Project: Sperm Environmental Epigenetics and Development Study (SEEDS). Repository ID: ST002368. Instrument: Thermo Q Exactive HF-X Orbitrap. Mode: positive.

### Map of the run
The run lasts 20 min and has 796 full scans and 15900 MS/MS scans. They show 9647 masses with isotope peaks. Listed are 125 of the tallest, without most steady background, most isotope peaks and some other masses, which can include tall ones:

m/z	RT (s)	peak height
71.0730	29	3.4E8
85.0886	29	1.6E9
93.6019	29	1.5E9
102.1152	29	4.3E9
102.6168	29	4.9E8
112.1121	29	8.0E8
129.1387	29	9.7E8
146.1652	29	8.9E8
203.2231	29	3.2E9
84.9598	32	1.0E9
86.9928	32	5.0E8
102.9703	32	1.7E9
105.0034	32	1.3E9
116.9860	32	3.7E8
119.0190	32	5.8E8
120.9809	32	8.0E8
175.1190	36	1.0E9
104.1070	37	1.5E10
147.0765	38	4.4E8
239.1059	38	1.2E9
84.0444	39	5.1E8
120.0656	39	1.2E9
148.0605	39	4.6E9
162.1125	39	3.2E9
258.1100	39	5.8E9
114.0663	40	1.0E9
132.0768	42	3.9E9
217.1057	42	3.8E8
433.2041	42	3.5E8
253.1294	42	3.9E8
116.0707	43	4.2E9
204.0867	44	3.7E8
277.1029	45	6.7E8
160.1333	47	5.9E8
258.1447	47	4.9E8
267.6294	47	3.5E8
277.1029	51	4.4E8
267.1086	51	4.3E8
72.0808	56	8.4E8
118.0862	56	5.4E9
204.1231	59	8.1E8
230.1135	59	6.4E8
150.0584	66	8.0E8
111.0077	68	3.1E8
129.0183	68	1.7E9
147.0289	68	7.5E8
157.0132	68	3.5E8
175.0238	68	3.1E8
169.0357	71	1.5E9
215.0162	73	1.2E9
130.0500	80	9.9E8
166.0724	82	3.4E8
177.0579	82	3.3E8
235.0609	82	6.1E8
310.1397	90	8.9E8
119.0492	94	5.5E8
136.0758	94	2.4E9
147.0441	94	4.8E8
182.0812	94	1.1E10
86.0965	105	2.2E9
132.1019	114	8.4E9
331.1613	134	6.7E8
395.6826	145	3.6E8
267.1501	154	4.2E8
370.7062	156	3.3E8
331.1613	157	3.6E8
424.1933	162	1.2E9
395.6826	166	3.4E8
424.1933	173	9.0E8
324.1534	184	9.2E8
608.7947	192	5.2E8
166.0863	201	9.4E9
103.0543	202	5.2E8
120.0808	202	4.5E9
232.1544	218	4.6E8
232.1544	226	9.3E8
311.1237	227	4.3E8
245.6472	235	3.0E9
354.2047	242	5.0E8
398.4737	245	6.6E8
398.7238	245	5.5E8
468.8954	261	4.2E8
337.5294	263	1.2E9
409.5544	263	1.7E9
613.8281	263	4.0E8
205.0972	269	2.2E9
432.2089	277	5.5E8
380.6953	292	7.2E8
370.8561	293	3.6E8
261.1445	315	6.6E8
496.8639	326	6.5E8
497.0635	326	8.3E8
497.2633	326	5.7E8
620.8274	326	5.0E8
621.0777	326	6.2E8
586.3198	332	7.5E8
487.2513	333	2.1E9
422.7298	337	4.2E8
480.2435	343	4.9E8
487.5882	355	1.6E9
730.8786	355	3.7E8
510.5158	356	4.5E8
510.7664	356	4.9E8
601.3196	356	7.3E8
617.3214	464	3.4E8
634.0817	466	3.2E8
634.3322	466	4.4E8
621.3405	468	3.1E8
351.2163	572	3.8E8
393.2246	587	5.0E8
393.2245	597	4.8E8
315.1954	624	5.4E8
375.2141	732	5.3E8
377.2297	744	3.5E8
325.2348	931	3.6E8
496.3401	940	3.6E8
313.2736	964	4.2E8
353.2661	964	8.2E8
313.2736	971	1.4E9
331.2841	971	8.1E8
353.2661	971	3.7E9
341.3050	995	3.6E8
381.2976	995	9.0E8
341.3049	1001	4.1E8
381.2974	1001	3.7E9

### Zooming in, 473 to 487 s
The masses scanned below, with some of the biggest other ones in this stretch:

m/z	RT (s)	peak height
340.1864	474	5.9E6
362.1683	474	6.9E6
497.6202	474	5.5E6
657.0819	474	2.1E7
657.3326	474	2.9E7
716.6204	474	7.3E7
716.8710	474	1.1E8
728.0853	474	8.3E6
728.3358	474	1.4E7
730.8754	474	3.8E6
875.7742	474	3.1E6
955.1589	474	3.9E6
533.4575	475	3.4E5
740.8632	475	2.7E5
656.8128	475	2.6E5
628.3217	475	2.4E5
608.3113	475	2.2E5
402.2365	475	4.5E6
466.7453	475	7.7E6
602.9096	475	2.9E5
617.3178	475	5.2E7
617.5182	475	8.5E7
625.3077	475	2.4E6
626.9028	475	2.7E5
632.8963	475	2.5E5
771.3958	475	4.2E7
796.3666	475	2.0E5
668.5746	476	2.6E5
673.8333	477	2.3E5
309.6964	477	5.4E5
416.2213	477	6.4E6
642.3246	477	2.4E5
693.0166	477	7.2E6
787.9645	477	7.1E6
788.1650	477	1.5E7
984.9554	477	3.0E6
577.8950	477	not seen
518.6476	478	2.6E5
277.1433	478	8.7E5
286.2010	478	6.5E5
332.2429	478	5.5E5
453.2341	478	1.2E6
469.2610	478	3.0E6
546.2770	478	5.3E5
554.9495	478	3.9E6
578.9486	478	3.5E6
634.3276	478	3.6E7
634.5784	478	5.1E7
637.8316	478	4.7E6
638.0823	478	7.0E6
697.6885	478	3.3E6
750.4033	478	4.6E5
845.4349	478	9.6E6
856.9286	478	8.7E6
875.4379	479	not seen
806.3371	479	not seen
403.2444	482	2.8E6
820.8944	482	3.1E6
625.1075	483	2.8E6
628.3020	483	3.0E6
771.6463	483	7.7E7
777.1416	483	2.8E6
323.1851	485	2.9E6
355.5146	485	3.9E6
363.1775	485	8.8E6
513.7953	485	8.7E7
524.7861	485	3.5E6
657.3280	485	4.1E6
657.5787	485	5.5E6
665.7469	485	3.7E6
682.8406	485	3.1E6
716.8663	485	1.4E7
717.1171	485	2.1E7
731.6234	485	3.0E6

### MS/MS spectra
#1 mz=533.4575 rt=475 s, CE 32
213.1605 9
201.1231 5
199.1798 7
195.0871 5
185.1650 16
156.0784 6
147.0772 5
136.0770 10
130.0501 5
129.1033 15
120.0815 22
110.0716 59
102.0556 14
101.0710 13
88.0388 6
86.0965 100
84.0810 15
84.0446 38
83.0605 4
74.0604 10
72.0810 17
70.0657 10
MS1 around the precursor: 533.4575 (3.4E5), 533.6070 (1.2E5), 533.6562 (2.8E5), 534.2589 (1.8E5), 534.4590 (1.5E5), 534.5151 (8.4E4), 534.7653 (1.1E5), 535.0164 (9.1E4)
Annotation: By mass alone: 120.0815 C8H10N+, 110.0716 C5H8N3+, 102.0556 C4H8NO2+, 101.0710 C4H9N2O+, 88.0388 C3H6NO2+, 86.0965 C5H12N+, 84.0810 C5H10N+, 84.0446 C4H6NO+, 74.0604 C3H8NO+, 72.0810 C4H10N+, 70.0657 C4H8N+. Often a marker: 120.0815 (phenylalanine immonium), 110.0716 (histidine immonium), 86.0965 (leucine or isoleucine immonium); isomers are possible. Formula: undetermined. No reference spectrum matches. The spectrum may be mixed.

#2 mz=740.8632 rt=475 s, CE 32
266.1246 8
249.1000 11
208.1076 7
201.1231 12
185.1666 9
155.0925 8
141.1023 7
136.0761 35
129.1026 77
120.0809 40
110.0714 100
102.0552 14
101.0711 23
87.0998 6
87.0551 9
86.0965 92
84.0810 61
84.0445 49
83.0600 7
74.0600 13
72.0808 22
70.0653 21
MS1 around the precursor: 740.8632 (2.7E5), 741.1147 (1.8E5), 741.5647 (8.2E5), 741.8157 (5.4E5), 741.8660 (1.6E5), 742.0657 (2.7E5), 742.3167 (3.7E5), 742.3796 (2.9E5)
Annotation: By mass alone: 155.0925 C6H11N4O+, 141.1023 C7H13N2O+, 136.0761 C8H10NO+, 129.1026 C6H13N2O+, 120.0809 C8H10N+, 110.0714 C5H8N3+, 102.0552 C4H8NO2+, 101.0711 C4H9N2O+, 87.0551 C3H7N2O+, 86.0965 C5H12N+, 84.0810 C5H10N+, 84.0445 C4H6NO+, 83.0600 C4H7N2+, 74.0600 C3H8NO+, 72.0808 C4H10N+, 70.0653 C4H8N+. Often a marker: 136.0761 (tyrosine immonium), 120.0809 (phenylalanine immonium), 110.0714 (histidine immonium); isomers are possible. Formula: undetermined. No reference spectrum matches. The spectrum may be mixed.

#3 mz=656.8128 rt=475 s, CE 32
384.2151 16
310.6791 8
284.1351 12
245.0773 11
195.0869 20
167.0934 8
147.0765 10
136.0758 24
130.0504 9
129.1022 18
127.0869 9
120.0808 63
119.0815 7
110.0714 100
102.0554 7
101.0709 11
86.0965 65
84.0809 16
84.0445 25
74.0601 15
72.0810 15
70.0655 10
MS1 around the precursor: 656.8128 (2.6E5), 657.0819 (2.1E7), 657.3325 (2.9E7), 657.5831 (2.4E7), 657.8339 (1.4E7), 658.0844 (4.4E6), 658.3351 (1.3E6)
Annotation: By mass alone: 147.0765 C5H11N2O3+, 136.0758 C8H10NO+, 130.0504 C5H8NO3+, 129.1022 C6H13N2O+, 127.0869 C6H11N2O+, 120.0808 C8H10N+, 119.0815 C4H11N2O2+, 110.0714 C5H8N3+, 102.0554 C4H8NO2+, 101.0709 C4H9N2O+, 86.0965 C5H12N+, 84.0809 C5H10N+, 84.0445 C4H6NO+, 74.0601 C3H8NO+, 72.0810 C4H10N+, 70.0655 C4H8N+. Often a marker: 136.0758 (tyrosine immonium), 120.0808 (phenylalanine immonium), 110.0714 (histidine immonium); isomers are possible. Formula: undetermined. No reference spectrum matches. The spectrum may be mixed.

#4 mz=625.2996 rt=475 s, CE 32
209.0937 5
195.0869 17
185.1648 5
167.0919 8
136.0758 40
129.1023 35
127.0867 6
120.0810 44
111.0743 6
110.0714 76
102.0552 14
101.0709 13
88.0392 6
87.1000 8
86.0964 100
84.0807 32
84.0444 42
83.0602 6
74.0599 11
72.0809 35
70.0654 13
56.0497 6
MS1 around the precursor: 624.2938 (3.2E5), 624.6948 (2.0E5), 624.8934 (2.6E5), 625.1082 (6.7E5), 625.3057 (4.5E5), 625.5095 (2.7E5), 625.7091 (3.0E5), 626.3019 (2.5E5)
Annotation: By mass alone: 167.0919 C6H15O5+, 136.0758 C8H10NO+, 129.1023 C6H13N2O+, 127.0867 C6H11N2O+, 120.0810 C8H10N+, 110.0714 C5H8N3+, 102.0552 C4H8NO2+, 101.0709 C4H9N2O+, 88.0392 C3H6NO2+, 86.0964 C5H12N+, 84.0807 C5H10N+, 84.0444 C4H6NO+, 83.0602 C4H7N2+, 74.0599 C3H8NO+, 72.0809 C4H10N+, 70.0654 C4H8N+, 56.0497 C3H6N+. Often a marker: 136.0758 (tyrosine immonium), 120.0810 (phenylalanine immonium), 110.0714 (histidine immonium); isomers are possible. Formula: undetermined. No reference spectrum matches. The spectrum may be mixed.

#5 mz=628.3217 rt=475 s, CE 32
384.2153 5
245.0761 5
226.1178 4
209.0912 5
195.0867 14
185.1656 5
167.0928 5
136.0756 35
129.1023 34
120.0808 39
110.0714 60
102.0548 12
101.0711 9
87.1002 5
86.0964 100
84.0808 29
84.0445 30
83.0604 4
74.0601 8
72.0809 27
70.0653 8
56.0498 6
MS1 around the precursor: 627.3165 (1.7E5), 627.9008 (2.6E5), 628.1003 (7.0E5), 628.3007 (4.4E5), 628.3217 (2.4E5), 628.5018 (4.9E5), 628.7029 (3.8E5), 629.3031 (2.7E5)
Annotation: By mass alone: 167.0928 C7H11N4O+, 136.0756 C8H10NO+, 129.1023 C6H13N2O+, 120.0808 C8H10N+, 110.0714 C5H8N3+, 102.0548 C4H8NO2+, 101.0711 C4H9N2O+, 86.0964 C5H12N+, 84.0808 C5H10N+, 84.0445 C4H6NO+, 74.0601 C3H8NO+, 72.0809 C4H10N+, 70.0653 C4H8N+, 56.0498 C3H6N+. Often a marker: 136.0756 (tyrosine immonium), 120.0808 (phenylalanine immonium), 110.0714 (histidine immonium); isomers are possible. Formula: undetermined. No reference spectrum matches. The spectrum may be mixed.

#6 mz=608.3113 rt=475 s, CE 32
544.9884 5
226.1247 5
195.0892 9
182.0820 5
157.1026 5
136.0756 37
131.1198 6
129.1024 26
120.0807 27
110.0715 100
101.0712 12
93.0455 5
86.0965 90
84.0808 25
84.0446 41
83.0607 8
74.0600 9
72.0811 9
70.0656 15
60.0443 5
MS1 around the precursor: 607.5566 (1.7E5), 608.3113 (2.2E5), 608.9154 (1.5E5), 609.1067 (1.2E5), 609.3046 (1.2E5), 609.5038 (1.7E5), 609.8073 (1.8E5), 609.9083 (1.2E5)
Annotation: By mass alone: 136.0756 C8H10NO+, 129.1024 C6H13N2O+, 120.0807 C8H10N+, 110.0715 C5H8N3+, 101.0712 C4H9N2O+, 86.0965 C5H12N+, 84.0808 C5H10N+, 84.0446 C4H6NO+, 83.0607 C4H7N2+, 74.0600 C3H8NO+, 72.0811 C4H10N+, 70.0656 C4H8N+. Often a marker: 136.0756 (tyrosine immonium), 120.0807 (phenylalanine immonium), 110.0715 (histidine immonium); isomers are possible. Candidate ion formulas, none certain: C37H42N3O5+ 0.14. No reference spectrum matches. The spectrum may be mixed.

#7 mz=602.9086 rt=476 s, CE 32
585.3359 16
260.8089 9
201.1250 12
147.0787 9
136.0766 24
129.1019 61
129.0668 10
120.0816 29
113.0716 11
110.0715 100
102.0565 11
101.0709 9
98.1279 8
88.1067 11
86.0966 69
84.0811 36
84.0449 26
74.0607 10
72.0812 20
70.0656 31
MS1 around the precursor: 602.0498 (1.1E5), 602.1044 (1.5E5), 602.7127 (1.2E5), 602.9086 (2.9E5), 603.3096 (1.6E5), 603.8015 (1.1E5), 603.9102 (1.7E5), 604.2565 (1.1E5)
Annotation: By mass alone: 113.0716 C5H9N2O+, 110.0715 C5H8N3+, 101.0709 C4H9N2O+, 86.0966 C5H12N+, 84.0811 C5H10N+, 84.0449 C4H6NO+, 74.0607 C3H8NO+, 72.0812 C4H10N+, 70.0656 C4H8N+. Often a marker: 110.0715 (histidine immonium), 86.0966 (leucine or isoleucine immonium), 84.0811 (lysine or pipecolate immonium); isomers are possible. Formula: undetermined. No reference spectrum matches. The spectrum may be mixed.

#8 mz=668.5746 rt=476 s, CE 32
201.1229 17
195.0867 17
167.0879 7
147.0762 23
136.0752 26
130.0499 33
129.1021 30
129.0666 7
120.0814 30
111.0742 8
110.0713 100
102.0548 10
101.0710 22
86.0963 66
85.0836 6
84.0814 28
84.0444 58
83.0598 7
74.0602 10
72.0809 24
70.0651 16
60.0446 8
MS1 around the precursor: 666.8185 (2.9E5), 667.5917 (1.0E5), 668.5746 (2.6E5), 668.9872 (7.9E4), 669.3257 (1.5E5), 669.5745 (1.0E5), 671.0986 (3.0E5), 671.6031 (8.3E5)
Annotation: By mass alone: 147.0762 C5H11N2O3+, 130.0499 C5H8NO3+, 129.1021 C6H13N2O+, 120.0814 C8H10N+, 110.0713 C5H8N3+, 102.0548 C4H8NO2+, 101.0710 C4H9N2O+, 86.0963 C5H12N+, 84.0814 C5H10N+, 84.0444 C4H6NO+, 83.0598 C4H7N2+, 74.0602 C3H8NO+, 72.0809 C4H10N+, 70.0651 C4H8N+, 60.0446 C2H6NO+. Often a marker: 120.0814 (phenylalanine immonium), 110.0713 (histidine immonium), 86.0963 (leucine or isoleucine immonium); isomers are possible. Formula: undetermined. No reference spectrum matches.

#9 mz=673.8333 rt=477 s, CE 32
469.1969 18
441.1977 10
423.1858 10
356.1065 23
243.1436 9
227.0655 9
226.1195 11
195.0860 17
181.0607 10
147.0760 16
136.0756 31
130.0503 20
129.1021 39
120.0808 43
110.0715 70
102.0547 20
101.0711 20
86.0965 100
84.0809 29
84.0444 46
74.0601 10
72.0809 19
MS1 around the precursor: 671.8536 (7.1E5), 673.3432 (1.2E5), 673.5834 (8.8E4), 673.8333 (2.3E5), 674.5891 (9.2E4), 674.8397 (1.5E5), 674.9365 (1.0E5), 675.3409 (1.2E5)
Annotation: By mass alone: 147.0760 C5H11N2O3+, 136.0756 C8H10NO+, 130.0503 C5H8NO3+, 129.1021 C6H13N2O+, 120.0808 C8H10N+, 110.0715 C5H8N3+, 102.0547 C4H8NO2+, 101.0711 C4H9N2O+, 86.0965 C5H12N+, 84.0809 C5H10N+, 84.0444 C4H6NO+, 74.0601 C3H8NO+, 72.0809 C4H10N+. Often a marker: 136.0756 (tyrosine immonium), 120.0808 (phenylalanine immonium), 110.0715 (histidine immonium); isomers are possible. Formula: undetermined. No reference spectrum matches.

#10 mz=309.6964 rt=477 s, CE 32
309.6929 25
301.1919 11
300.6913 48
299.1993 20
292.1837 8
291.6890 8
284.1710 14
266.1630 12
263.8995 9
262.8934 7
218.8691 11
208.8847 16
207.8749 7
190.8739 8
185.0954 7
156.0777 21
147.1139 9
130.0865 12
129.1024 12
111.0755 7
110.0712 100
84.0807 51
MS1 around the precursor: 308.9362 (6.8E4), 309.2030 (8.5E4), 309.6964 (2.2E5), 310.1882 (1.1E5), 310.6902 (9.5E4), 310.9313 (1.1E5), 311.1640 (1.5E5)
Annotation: By mass alone: 84.0807 C5H10N+. Often a marker: 84.0807 (lysine or pipecolate immonium); isomers are possible. Formula: undetermined. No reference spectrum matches.

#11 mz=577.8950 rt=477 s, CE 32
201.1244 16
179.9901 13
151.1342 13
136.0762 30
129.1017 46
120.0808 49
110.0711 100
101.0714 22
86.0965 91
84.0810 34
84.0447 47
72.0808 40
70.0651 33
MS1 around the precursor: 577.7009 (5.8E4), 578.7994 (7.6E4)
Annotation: By mass alone: 136.0762 C8H10NO+, 120.0808 C8H10N+, 110.0711 C5H8N3+, 101.0714 C4H9N2O+, 86.0965 C5H12N+, 84.0810 C5H10N+, 84.0447 C4H6NO+, 72.0808 C4H10N+, 70.0651 C4H8N+. Often a marker: 136.0762 (tyrosine immonium), 120.0808 (phenylalanine immonium), 110.0711 (histidine immonium); isomers are possible. Formula: undetermined. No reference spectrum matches.

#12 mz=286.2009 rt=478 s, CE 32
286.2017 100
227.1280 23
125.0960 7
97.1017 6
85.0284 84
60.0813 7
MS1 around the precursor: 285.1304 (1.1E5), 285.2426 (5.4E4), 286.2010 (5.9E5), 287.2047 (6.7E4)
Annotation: Composition C15H28NO4+; not identified further. Confidence 1.00.
Peak formulas, by exact mass:
286.2017 precursor
227.1280 C12H19O4+ loss of C3H9N
125.0960 C8H13O+
97.1017 C7H13+
85.0284 C4H5O2+
60.0813 C3H10N+

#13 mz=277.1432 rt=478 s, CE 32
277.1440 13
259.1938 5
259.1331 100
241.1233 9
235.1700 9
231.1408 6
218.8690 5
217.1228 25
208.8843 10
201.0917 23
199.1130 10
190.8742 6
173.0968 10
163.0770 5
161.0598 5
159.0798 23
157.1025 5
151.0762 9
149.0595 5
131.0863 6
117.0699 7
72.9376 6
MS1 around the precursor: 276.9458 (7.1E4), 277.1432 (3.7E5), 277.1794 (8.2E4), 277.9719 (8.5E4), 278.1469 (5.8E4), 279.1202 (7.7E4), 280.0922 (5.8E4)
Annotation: Composition C16H21O4+; not identified further. Confidence 0.99.
Peak formulas, by exact mass:
277.1440 precursor
259.1331 C16H19O3+ loss of H2O
241.1233 C16H17O2+ loss of 2 H2O
217.1228 C14H17O2+ loss of C2H4O2
201.0917 C13H13O2+ loss of C3H8O2
173.0968 C12H13O+
161.0598 C10H9O2+
159.0798 C11H11O+
151.0762 C9H11O2+
149.0595 C9H9O2+
131.0863 C10H11+
117.0699 C9H9+

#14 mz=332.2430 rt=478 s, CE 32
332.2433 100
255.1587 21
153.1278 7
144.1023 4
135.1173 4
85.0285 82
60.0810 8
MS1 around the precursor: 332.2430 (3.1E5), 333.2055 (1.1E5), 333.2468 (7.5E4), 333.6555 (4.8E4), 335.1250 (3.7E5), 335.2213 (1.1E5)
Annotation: Lipid: CAR 10:0;O (C17H33NO5, [M+H]+). Only the carbons, unsaturation and extra oxygens of the chain are known.
Peak formulas, by exact mass:
332.2433 precursor
255.1587 C14H23O4+
153.1278 C10H17O+
144.1023 C7H14NO2+
135.1173 C10H15+
85.0285 C4H5O2+
60.0810 C3H10N+

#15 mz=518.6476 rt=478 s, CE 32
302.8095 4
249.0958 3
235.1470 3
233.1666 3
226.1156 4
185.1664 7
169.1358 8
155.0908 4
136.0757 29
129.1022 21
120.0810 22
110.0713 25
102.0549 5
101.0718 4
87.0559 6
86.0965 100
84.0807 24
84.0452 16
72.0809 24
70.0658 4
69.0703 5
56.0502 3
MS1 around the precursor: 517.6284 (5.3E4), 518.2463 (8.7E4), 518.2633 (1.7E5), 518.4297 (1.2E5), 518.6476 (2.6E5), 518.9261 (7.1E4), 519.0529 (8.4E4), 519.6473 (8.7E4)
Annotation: By mass alone: 136.0757 C8H10NO+, 129.1022 C6H13N2O+, 120.0810 C8H10N+, 110.0713 C5H8N3+, 87.0559 C3H7N2O+, 86.0965 C5H12N+, 84.0807 C5H10N+, 72.0809 C4H10N+. Often a marker: 136.0757 (tyrosine immonium), 120.0810 (phenylalanine immonium), 110.0713 (histidine immonium); isomers are possible. Formula: undetermined. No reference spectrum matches. The spectrum may be mixed.

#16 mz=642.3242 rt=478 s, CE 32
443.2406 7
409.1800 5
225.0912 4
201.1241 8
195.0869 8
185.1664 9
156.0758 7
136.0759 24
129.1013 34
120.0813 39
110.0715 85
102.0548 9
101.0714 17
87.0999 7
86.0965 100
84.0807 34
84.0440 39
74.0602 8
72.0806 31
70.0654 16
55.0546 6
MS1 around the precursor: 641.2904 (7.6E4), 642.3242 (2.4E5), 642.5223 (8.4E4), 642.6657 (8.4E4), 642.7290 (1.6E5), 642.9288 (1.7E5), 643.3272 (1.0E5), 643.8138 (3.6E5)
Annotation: By mass alone: 136.0759 C8H10NO+, 120.0813 C8H10N+, 110.0715 C5H8N3+, 102.0548 C4H8NO2+, 101.0714 C4H9N2O+, 86.0965 C5H12N+, 84.0807 C5H10N+, 84.0440 C4H6NO+, 74.0602 C3H8NO+, 72.0806 C4H10N+, 70.0654 C4H8N+, 55.0546 C4H7+. Often a marker: 136.0759 (tyrosine immonium), 120.0813 (phenylalanine immonium), 110.0715 (histidine immonium); isomers are possible. Formula: undetermined. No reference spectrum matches. The spectrum may be mixed.

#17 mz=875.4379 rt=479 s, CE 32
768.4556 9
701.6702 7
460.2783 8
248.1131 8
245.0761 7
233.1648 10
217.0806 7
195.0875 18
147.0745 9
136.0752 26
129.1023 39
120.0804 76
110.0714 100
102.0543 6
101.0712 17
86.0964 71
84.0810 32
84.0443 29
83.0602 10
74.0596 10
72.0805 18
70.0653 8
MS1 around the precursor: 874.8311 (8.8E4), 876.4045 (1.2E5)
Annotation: By mass alone: 129.1023 C6H13N2O+, 120.0804 C8H10N+, 110.0714 C5H8N3+, 101.0712 C4H9N2O+, 86.0964 C5H12N+, 84.0810 C5H10N+, 84.0443 C4H6NO+, 83.0602 C4H7N2+, 74.0596 C3H8NO+, 72.0805 C4H10N+, 70.0653 C4H8N+. Often a marker: 120.0804 (phenylalanine immonium), 110.0714 (histidine immonium), 86.0964 (leucine or isoleucine immonium); isomers are possible. Formula: undetermined. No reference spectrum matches.

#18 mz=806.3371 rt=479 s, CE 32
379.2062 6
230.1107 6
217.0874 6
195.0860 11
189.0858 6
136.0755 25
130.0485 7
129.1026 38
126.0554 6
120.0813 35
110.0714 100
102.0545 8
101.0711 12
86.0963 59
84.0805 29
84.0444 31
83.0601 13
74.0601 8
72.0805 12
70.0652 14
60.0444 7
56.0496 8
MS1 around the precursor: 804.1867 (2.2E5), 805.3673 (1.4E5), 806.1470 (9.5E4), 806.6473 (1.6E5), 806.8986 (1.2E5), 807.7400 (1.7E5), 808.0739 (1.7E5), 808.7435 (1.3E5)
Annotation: By mass alone: 136.0755 C8H10NO+, 129.1026 C6H13N2O+, 126.0554 C6H8NO2+, 120.0813 C8H10N+, 110.0714 C5H8N3+, 102.0545 C4H8NO2+, 101.0711 C4H9N2O+, 86.0963 C5H12N+, 84.0805 C5H10N+, 84.0444 C4H6NO+, 83.0601 C4H7N2+, 74.0601 C3H8NO+, 72.0805 C4H10N+, 70.0652 C4H8N+, 60.0444 C2H6NO+, 56.0496 C3H6N+. Often a marker: 136.0755 (tyrosine immonium), 120.0813 (phenylalanine immonium), 110.0714 (histidine immonium); isomers are possible. Formula: undetermined. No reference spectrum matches.

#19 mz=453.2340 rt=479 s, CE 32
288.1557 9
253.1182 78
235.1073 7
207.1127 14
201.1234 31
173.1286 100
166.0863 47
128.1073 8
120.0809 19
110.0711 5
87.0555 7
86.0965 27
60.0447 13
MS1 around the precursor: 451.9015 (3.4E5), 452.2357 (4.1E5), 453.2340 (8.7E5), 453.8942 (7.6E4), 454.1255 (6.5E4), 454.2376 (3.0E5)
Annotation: C21H33N4O7+; most likely C21H32N4O7 as [M+H]+. No structure assigned. Confidence 1.00.
Candidates for C21H32N4O7 [M+H]+, with the chance of each:
0.15 CCC(C)C(NC(=O)C(N)CO)C(=O)NC(CO)C(=O)NC(Cc1ccccc1)C(=O)O (in silico)
0.03 CC(C)CC(NC(=O)C(N)CO)C(=O)NC(CO)C(=O)NC(Cc1ccccc1)C(=O)O (in silico)
0.82 not listed
Peak formulas, by exact mass:
288.1557 C12H22N3O5+
253.1182 C12H17N2O4+
235.1073 C12H15N2O3+
207.1127 C11H15N2O2+
201.1234 C9H17N2O3+
173.1286 C8H17N2O2+
166.0863 C9H12NO2+
128.1073 C7H14NO+
120.0809 C8H10N+
110.0711 C5H8N3+
87.0555 C3H7N2O+
86.0965 C5H12N+
60.0447 C2H6NO+

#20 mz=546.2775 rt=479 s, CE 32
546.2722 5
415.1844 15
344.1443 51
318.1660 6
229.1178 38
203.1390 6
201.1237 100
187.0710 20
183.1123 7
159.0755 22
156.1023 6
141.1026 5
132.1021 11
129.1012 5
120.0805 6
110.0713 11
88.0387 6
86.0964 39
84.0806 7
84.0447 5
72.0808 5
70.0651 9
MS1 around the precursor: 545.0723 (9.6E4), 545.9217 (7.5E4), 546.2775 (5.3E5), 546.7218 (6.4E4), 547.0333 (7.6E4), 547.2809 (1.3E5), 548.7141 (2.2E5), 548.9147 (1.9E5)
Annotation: C23H40N5O10+; most likely C23H39N5O10 as [M+H]+. No structure assigned. Confidence 0.99.
Peak formulas, by exact mass:
546.2722 precursor
344.1443 C14H22N3O7+
318.1660 C13H24N3O6+
229.1178 C10H17N2O4+
203.1390 C9H19N2O3+
201.1237 C9H17N2O3+
187.0710 C7H11N2O4+
183.1123 C9H15N2O2+
156.1023 C8H14NO2+
141.1026 C7H13N2O+
132.1021 C6H14NO2+
120.0805 C8H10N+
110.0713 C5H8N3+
88.0387 C3H6NO2+
86.0964 C5H12N+
84.0806 C5H10N+
84.0447 C4H6NO+
72.0808 C4H10N+
70.0651 C4H8N+

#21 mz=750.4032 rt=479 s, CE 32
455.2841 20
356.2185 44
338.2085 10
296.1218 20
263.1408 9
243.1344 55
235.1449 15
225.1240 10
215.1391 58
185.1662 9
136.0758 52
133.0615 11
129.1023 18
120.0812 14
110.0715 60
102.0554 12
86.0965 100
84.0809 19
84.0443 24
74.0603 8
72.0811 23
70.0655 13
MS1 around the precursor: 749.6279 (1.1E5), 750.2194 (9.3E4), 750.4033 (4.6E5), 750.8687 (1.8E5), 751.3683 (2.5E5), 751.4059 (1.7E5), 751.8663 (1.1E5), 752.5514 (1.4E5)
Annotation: By mass alone: 136.0758 C8H10NO+, 129.1023 C6H13N2O+, 120.0812 C8H10N+, 110.0715 C5H8N3+, 102.0554 C4H8NO2+, 86.0965 C5H12N+, 84.0809 C5H10N+, 84.0443 C4H6NO+, 74.0603 C3H8NO+, 72.0811 C4H10N+, 70.0655 C4H8N+. Often a marker: 136.0758 (tyrosine immonium), 110.0715 (histidine immonium), 86.0965 (leucine or isoleucine immonium); isomers are possible. Candidate ion formulas, none certain: C34H60N3O15+ 0.11. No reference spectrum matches.

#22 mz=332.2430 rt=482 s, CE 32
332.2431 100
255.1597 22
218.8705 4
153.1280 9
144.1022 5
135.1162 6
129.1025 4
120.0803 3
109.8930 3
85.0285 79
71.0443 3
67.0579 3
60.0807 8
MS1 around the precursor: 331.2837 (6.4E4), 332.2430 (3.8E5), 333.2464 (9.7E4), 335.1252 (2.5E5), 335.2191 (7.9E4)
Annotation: acylcarnitine; CAR 10:0;O; C17H33NO5; [M+H]+. The places of the oxygens and of any double bond are not determined.
Peak formulas, by exact mass:
332.2431 precursor
255.1597 C14H23O4+
153.1280 C10H17O+
144.1022 C7H14NO2+
135.1162 C10H15+
85.0285 C4H5O2+
60.0807 C3H10N+

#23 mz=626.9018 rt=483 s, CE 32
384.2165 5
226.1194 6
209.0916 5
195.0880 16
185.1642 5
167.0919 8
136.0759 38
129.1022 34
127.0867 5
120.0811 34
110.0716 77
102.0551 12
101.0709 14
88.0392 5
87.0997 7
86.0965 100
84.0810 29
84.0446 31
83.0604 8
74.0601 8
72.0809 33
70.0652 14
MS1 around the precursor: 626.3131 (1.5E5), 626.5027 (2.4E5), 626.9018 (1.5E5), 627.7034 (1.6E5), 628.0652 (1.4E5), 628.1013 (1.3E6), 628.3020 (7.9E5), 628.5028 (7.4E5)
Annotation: By mass alone: 136.0759 C8H10NO+, 129.1022 C6H13N2O+, 127.0867 C6H11N2O+, 120.0811 C8H10N+, 110.0716 C5H8N3+, 102.0551 C4H8NO2+, 101.0709 C4H9N2O+, 88.0392 C3H6NO2+, 86.0965 C5H12N+, 84.0810 C5H10N+, 84.0446 C4H6NO+, 83.0604 C4H7N2+, 74.0601 C3H8NO+, 72.0809 C4H10N+, 70.0652 C4H8N+. Often a marker: 136.0759 (tyrosine immonium), 120.0811 (phenylalanine immonium), 110.0716 (histidine immonium); isomers are possible. Formula: undetermined. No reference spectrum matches. The spectrum may be mixed.

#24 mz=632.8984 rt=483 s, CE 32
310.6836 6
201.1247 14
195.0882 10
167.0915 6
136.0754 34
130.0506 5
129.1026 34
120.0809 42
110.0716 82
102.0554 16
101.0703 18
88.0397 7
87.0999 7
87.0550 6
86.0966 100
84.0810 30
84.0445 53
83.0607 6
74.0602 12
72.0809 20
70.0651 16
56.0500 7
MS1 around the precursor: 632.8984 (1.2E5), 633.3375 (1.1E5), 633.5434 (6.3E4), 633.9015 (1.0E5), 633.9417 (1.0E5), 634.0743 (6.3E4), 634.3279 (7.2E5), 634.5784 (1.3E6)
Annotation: By mass alone: 167.0915 C6H15O5+, 129.1026 C6H13N2O+, 120.0809 C8H10N+, 110.0716 C5H8N3+, 102.0554 C4H8NO2+, 88.0397 C3H6NO2+, 87.0550 C3H7N2O+, 86.0966 C5H12N+, 84.0810 C5H10N+, 84.0445 C4H6NO+, 83.0607 C4H7N2+, 74.0602 C3H8NO+, 72.0809 C4H10N+, 70.0651 C4H8N+, 56.0500 C3H6N+. Often a marker: 120.0809 (phenylalanine immonium), 110.0716 (histidine immonium), 86.0966 (leucine or isoleucine immonium); isomers are possible. Formula: undetermined. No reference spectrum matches. The spectrum may be mixed.

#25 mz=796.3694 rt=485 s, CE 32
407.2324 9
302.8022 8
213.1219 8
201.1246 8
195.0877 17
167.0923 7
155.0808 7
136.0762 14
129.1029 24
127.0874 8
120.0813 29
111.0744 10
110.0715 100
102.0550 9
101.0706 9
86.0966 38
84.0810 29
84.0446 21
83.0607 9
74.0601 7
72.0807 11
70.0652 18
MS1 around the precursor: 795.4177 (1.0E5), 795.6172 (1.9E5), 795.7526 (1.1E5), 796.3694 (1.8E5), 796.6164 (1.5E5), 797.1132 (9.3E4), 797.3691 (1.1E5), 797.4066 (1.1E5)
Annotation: By mass alone: 136.0762 C8H10NO+, 129.1029 C6H13N2O+, 120.0813 C8H10N+, 110.0715 C5H8N3+, 102.0550 C4H8NO2+, 101.0706 C4H9N2O+, 86.0966 C5H12N+, 84.0810 C5H10N+, 84.0446 C4H6NO+, 83.0607 C4H7N2+, 74.0601 C3H8NO+, 72.0807 C4H10N+, 70.0652 C4H8N+. Often a marker: 120.0813 (phenylalanine immonium), 110.0715 (histidine immonium), 86.0966 (leucine or isoleucine immonium); isomers are possible. Formula: undetermined. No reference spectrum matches. The spectrum may be mixed.

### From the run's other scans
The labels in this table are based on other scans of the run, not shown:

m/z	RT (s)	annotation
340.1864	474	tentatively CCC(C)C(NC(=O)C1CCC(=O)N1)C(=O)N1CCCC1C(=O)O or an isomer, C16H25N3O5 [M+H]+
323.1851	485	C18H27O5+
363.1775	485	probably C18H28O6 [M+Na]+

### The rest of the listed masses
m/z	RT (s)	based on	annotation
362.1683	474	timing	probably [M+Na]+ of the molecule that gives 340.1864 (tentatively CCC(C)C(NC(=O)C1CCC(=O)N1)C(=O)N1CCCC1C(=O)O or an isomer)
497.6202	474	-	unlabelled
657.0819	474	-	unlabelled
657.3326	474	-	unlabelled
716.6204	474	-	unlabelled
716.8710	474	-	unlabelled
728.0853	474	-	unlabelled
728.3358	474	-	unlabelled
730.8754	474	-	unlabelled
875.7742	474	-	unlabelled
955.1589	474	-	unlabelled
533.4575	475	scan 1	unlabelled
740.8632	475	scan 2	unlabelled
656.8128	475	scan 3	unlabelled
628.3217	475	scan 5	unlabelled
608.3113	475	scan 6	unlabelled
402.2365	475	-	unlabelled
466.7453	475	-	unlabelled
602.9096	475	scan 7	unlabelled
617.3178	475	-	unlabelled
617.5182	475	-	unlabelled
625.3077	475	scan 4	unlabelled
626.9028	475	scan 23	unlabelled
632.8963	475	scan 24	unlabelled
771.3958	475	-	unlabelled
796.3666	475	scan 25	unlabelled
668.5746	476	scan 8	unlabelled
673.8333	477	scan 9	unlabelled
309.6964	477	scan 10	unlabelled
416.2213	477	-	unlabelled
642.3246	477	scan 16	unlabelled
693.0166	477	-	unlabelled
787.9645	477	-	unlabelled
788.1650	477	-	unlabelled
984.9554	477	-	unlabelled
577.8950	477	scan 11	unlabelled
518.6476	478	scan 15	unlabelled
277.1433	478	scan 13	C16H21O4+
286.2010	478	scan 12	C15H28NO4+
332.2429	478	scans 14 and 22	CAR 10:0;O, C17H33NO5 [M+H]+
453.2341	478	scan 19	probably C21H32N4O7 [M+H]+
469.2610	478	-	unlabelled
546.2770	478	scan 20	probably C23H39N5O10 [M+H]+
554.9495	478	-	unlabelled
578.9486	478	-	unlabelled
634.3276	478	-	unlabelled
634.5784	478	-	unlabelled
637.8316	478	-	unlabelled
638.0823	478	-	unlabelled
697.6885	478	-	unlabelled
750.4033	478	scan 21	unlabelled
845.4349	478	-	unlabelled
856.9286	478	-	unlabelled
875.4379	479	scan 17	unlabelled
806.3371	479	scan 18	unlabelled
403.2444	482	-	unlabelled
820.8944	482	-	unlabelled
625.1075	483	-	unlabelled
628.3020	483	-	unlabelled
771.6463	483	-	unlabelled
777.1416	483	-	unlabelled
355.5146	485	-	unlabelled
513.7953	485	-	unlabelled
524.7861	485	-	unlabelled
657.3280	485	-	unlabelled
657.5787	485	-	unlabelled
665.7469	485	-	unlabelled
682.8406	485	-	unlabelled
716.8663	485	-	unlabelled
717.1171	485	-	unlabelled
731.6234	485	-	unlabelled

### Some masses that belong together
- At 474 s, 2 masses probably come from one molecule, tentatively CCC(C)C(NC(=O)C1CCC(=O)N1)C(=O)N1CCCC1C(=O)O or an isomer (C16H25N3O5): 340.1864 [M+H]+ and 362.1683 [M+Na]+.